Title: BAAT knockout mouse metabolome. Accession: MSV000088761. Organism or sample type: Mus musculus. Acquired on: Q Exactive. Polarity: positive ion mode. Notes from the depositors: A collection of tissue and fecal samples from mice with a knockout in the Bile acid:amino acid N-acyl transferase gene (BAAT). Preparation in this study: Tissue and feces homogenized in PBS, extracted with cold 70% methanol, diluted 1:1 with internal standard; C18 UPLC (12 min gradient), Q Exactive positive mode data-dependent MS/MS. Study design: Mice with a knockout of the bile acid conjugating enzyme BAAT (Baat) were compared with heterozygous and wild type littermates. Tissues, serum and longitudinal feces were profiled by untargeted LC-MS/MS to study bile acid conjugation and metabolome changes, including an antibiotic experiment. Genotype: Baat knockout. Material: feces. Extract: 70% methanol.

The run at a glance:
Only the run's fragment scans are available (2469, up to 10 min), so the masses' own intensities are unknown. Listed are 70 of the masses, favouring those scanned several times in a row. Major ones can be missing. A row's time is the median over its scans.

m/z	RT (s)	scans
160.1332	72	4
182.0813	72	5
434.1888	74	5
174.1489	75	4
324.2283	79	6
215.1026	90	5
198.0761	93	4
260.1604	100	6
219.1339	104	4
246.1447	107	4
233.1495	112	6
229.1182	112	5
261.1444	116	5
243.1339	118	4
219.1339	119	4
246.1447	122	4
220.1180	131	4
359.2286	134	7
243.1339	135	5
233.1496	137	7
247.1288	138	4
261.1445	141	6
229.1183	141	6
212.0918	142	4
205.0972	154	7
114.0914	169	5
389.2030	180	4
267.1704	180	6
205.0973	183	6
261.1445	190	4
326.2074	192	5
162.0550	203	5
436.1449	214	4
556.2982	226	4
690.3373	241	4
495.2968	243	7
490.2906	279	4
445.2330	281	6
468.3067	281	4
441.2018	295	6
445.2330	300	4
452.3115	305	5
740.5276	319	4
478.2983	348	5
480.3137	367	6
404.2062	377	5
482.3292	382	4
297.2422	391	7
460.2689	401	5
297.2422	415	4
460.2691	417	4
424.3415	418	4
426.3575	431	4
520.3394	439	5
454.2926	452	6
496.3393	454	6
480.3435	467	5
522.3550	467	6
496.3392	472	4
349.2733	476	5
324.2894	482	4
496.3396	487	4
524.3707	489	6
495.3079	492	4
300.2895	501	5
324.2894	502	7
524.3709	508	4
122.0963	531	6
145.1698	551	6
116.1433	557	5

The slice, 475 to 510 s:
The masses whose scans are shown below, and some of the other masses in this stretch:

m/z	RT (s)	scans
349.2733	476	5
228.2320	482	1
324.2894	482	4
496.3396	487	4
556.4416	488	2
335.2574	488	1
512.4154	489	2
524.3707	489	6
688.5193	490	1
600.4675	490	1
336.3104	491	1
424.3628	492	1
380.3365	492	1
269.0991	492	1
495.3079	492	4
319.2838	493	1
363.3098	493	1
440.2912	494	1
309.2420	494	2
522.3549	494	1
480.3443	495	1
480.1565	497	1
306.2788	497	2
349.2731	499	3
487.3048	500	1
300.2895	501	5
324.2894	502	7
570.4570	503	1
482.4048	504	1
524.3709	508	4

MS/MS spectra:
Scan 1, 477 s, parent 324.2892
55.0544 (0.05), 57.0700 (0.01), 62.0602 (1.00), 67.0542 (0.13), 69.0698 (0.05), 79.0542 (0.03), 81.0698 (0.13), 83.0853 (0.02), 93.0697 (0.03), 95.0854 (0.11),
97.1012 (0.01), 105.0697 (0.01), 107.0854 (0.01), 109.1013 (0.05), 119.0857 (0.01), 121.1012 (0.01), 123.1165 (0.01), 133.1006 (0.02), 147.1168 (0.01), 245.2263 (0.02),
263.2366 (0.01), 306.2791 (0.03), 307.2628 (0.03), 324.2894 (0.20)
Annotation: [M+H]+ of NAE 18:2, C20H37NO2. (p = 0.99).
Fragment ions: 55.0544: C4H7+; 62.0602: C2H8NO+; 67.0542: C5H7+; 69.0698: C5H9+; 81.0698: C6H9+; 95.0854: C7H11+; 109.1013: C8H13+; 324.2894: C20H38NO2+ precursor

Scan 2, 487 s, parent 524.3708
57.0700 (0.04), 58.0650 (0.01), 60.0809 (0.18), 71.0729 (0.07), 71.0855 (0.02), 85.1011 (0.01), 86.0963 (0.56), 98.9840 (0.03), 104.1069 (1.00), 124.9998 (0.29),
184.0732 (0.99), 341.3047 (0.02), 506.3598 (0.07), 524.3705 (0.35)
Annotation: Level 3: LPC 18:0 | C26H54NO7P | [M+H]+. Branching and the place of the chain on the backbone are not determined.
Fragment ions: 60.0809: C3H10N+; 86.0963: C5H12N+; 104.1069: C5H14NO+; 124.9998: C2H6O4P+; 184.0732: C5H15NO4P+; 506.3598: C26H53NO6P+; 524.3705: C26H55NO7P+ precursor

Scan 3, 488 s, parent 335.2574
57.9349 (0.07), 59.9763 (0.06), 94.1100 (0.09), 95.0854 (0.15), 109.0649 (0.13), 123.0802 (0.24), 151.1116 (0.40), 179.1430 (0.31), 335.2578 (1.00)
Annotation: Ion formula C21H35O3+; adduct and structure open. (p = 0.99).
Fragment ions: 95.0854: C7H11+; 109.0649: C7H9O+; 123.0802: C8H11O+; 151.1116: C10H15O+; 179.1430: C12H19O+; 335.2578: C21H35O3+ precursor

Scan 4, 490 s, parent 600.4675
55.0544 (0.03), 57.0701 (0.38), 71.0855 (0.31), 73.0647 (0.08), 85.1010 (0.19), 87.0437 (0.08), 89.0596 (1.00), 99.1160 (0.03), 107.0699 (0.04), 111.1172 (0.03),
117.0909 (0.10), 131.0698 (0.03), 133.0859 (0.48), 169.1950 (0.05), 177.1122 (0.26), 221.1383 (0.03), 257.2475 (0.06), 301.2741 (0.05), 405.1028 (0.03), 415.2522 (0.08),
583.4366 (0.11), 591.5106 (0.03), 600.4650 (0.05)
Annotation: [M+NH4]+ of Polidocanol (C30H62O10); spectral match. C(C)CCCCCCCCCCOCCOCCOCCOCCOCCOCCOCCOCCOCCO The spectrum does not place double bonds or branches. Belongs to Organic oxygen compounds / Organooxygen compounds.
Fragment ions: 57.0701: C4H9+; 71.0855: C5H11+; 73.0647: C4H9O+; 85.1010: C6H13+; 89.0596: C4H9O2+; 117.0909: C6H13O2+; 133.0859: C6H13O3+; 177.1122: C8H17O4+; 257.2475: C16H33O2+; 301.2741: C18H37O3+; 600.4650: C30H66NO10+ precursor

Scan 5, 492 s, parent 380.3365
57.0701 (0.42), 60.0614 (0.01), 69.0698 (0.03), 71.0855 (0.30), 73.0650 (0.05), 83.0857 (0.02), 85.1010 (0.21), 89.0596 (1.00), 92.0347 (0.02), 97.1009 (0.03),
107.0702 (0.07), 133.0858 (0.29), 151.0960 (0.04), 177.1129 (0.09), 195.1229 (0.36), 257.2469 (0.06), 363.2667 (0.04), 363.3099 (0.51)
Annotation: [M+NH4]+ of C20H42O5; probably 3,6,9,12-Tetraoxatetracosan-1-ol, CCCCCCCCCCCCOCCOCCOCCOCCO or a near isomer. (p = 0.79).
Fragment ions: 57.0701: C4H9+; 71.0855: C5H11+; 73.0650: C4H9O+; 85.1010: C6H13+; 107.0702: C4H11O3+; 151.0960: C6H15O4+; 195.1229: C8H19O5+; 363.3099: C20H43O5+

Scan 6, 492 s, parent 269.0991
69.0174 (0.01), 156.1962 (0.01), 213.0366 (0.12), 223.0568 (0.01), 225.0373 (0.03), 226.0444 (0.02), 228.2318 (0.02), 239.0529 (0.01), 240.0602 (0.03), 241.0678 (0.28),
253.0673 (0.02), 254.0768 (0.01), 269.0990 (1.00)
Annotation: C17H16OS, seen as [M+H]+; assigned to 2,4-Diethyl-thioxanthen-9-one, CCc1cc(CC)c2sc3ccccc3c(=O)c2c1. (p = 0.96). Class: Benzothiophenes.
Candidates for C17H16OS [M+H]+, with the chance of each: 2,4-Diethyl-thioxanthen-9-one, CCc1cc(CC)c2sc3ccccc3c(=O)c2c1, p=96%; something else, p=4%
Fragment ions: 213.0366: C13H9OS+; 225.0373: C14H9OS+; 240.0602: C15H12OS+•; 241.0678: C15H13OS+; 253.0673: C16H13OS+; 269.0990: C17H17OS+ precursor

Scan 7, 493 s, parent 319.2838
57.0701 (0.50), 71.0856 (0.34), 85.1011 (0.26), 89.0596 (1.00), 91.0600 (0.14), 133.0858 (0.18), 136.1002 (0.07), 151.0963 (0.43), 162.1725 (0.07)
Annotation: Triethylene Glycol Monododecyl Ether, C18H38O4, [M+H]+, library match (level 2). SMILES CCCCCCCCCCCCOCCOCCOCCO Chain, branch and double-bond positions are not determined.
Fragment ions: 57.0701: C4H9+; 71.0856: C5H11+; 85.1011: C6H13+; 151.0963: C6H15O4+

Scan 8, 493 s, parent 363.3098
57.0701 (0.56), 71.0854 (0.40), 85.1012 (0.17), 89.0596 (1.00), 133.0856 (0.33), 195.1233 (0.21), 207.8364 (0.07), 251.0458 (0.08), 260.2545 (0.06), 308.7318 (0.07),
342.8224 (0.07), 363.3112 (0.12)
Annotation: Comes out with scan 5, and the two masses fit one molecule, C20H42O5, as [M+NH4]+ there and [M+H]+ here. Level 3: C20H42O5 | [M+H]+ | 3,6,9,12-Tetraoxatetracosan-1-ol or isomer | CCCCCCCCCCCCOCCOCCOCCOCCO The spectrum does not place double bonds or branches.
Fragment ions: 57.0701: C4H9+; 71.0854: C5H11+; 85.1012: C6H13+; 195.1233: C8H19O5+; 363.3112: C20H43O5+ precursor

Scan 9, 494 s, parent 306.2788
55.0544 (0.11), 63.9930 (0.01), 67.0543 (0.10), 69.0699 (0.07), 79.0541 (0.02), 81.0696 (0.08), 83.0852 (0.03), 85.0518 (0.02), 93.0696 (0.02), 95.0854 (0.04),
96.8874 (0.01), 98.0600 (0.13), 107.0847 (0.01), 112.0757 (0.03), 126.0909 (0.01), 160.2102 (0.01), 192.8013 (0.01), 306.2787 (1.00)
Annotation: Ion formula C20H36NO+; adduct and structure open. (p = 0.99).
Fragment ions: 55.0544: C4H7+; 67.0543: C5H7+; 69.0699: C5H9+; 79.0541: C6H7+; 81.0696: C6H9+; 83.0852: C6H11+; 93.0696: C7H9+; 95.0854: C7H11+; 98.0600: C5H8NO+; 107.0847: C8H11+; 112.0757: C6H10NO+; 126.0909: C7H12NO+; 306.2787: C20H36NO+ precursor

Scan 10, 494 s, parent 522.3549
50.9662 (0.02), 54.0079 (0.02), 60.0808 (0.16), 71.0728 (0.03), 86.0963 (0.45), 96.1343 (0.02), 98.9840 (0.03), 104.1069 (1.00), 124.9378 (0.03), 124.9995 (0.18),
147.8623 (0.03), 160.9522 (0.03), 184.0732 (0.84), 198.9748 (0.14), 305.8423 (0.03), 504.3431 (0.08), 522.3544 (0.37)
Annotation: Lipid: LPC 18:1 (C26H52NO7P, [M+H]+). Double-bond position and branching are not determined.
Fragment ions: 60.0808: C3H10N+; 86.0963: C5H12N+; 104.1069: C5H14NO+; 124.9995: C2H6O4P+; 184.0732: C5H15NO4P+; 504.3431: C26H51NO6P+; 522.3544: C26H53NO7P+ precursor

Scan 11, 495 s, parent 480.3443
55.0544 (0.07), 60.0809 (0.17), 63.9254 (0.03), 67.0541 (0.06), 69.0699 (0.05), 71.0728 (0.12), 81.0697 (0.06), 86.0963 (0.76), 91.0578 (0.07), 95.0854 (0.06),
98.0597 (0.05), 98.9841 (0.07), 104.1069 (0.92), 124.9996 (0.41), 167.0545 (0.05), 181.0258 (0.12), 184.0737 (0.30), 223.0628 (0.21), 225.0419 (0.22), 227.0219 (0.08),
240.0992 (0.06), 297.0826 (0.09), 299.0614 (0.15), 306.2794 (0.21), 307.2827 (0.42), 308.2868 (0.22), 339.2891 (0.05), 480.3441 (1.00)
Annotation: C24H51NO6P+; most likely C24H50NO6P as [M+H]+. No structure assigned. (p = 0.96). Class: Glycerophospholipids.
Fragment ions: 55.0544: C4H7+; 60.0809: C3H10N+; 67.0541: C5H7+; 69.0699: C5H9+; 81.0697: C6H9+; 86.0963: C5H12N+; 95.0854: C7H11+; 98.0597: C5H8NO+; 98.9841: H4O4P+; 104.1069: C5H14NO+; 124.9996: C2H6O4P+; 181.0258: C5H10O5P+; 184.0737: C5H15NO4P+; 240.0992: C8H19NO5P+; 339.2891: C21H39O3+; 480.3441: C24H51NO6P+ precursor

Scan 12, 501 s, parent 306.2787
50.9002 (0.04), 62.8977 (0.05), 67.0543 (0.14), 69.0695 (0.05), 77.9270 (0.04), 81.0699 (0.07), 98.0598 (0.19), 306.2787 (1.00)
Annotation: Ion formula C20H36NO+; adduct and structure open. (p = 1.00).
Fragment ions: 67.0543: C5H7+; 69.0695: C5H9+; 81.0699: C6H9+; 98.0598: C5H8NO+; 306.2787: C20H36NO+ precursor

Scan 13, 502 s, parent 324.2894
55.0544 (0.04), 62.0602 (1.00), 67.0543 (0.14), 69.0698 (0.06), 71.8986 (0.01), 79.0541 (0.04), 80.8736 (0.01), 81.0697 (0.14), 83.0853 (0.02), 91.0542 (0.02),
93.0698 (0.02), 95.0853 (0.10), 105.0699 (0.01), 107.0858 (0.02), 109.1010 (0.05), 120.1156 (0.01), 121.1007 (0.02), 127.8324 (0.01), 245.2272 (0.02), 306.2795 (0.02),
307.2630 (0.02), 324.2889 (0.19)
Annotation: [M+H]+ of NAE 18:2, C20H37NO2. (p = 0.99).
Fragment ions: 55.0544: C4H7+; 62.0602: C2H8NO+; 67.0543: C5H7+; 69.0698: C5H9+; 81.0697: C6H9+; 95.0853: C7H11+; 109.1010: C8H13+; 324.2889: C20H38NO2+ precursor

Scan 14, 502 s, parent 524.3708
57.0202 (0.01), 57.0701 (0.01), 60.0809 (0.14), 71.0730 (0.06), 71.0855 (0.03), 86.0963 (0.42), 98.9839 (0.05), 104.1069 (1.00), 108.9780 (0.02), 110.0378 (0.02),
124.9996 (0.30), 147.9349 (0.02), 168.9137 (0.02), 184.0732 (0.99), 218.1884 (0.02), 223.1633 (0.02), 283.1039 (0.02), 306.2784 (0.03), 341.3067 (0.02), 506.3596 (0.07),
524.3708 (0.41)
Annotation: LPC 18:0, C26H54NO7P, [M+H]+; lysophosphatidylcholine by its class-specific fragments.
Fragment ions: 60.0809: C3H10N+; 86.0963: C5H12N+; 98.9839: H4O4P+; 104.1069: C5H14NO+; 124.9996: C2H6O4P+; 184.0732: C5H15NO4P+; 506.3596: C26H53NO6P+; 524.3708: C26H55NO7P+ precursor

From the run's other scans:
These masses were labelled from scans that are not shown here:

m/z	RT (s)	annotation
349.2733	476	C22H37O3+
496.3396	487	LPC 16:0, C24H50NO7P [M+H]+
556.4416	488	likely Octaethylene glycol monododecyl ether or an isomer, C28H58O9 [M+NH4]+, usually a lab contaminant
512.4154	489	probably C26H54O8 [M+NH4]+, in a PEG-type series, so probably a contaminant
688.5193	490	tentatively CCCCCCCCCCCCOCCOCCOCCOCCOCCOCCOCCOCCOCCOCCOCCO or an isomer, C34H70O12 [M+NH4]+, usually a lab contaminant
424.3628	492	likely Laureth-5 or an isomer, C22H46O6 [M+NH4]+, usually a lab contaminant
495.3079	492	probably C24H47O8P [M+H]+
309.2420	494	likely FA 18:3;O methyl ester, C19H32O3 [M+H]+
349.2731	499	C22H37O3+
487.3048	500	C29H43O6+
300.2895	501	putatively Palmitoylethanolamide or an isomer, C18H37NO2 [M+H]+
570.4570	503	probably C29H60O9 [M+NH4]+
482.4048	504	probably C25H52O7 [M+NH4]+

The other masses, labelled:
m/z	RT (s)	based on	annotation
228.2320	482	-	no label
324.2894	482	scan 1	NAE 18:2, C20H37NO2 [M+H]+
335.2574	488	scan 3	C21H35O3+
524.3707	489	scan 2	LPC 18:0, C26H54NO7P [M+H]+
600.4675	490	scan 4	putatively Polidocanol or an isomer, C30H62O10 [M+NH4]+, usually a lab contaminant
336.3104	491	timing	probably [M+NH4]+ of the molecule that gives 319.2838 (putatively Triethylene Glycol Monododecyl Ether or an isomer), usually a lab contaminant
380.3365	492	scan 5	likely 3,6,9,12-Tetraoxatetracosan-1-ol or an isomer, C20H42O5 [M+NH4]+, usually a lab contaminant
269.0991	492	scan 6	2,4-Diethyl-thioxanthen-9-one, C17H16OS [M+H]+, usually a lab contaminant
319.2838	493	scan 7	putatively Triethylene Glycol Monododecyl Ether or an isomer, C18H38O4 [M+H]+, usually a lab contaminant
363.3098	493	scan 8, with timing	probably [M+H]+ of the molecule that gives 380.3365 (likely 3,6,9,12-Tetraoxatetracosan-1-ol or an isomer), usually a lab contaminant
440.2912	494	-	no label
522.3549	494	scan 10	LPC 18:1, C26H52NO7P [M+H]+
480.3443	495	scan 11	probably C24H50NO6P [M+H]+
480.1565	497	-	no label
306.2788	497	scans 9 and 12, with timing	probably [M+H-H2O]+ of the molecule that gives 324.2894 (NAE 18:2)
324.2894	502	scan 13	NAE 18:2, C20H37NO2 [M+H]+
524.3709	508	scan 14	LPC 18:0, C26H54NO7P [M+H]+

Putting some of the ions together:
- At 492 s, 2 masses probably come from one molecule, likely 3,6,9,12-Tetraoxatetracosan-1-ol or an isomer (C20H42O5), usually a lab contaminant: 380.3365 [M+NH4]+ and 363.3098 [M+H]+.
- At 493 s, 2 masses probably come from one molecule, putatively Triethylene Glycol Monododecyl Ether or an isomer (C18H38O4), usually a lab contaminant: 319.2838 [M+H]+ and 336.3104 [M+NH4]+.
- At 502 s, 2 masses probably come from one molecule, NAE 18:2 (C20H37NO2): 324.2894 [M+H]+ and 306.2788 [M+H-H2O]+.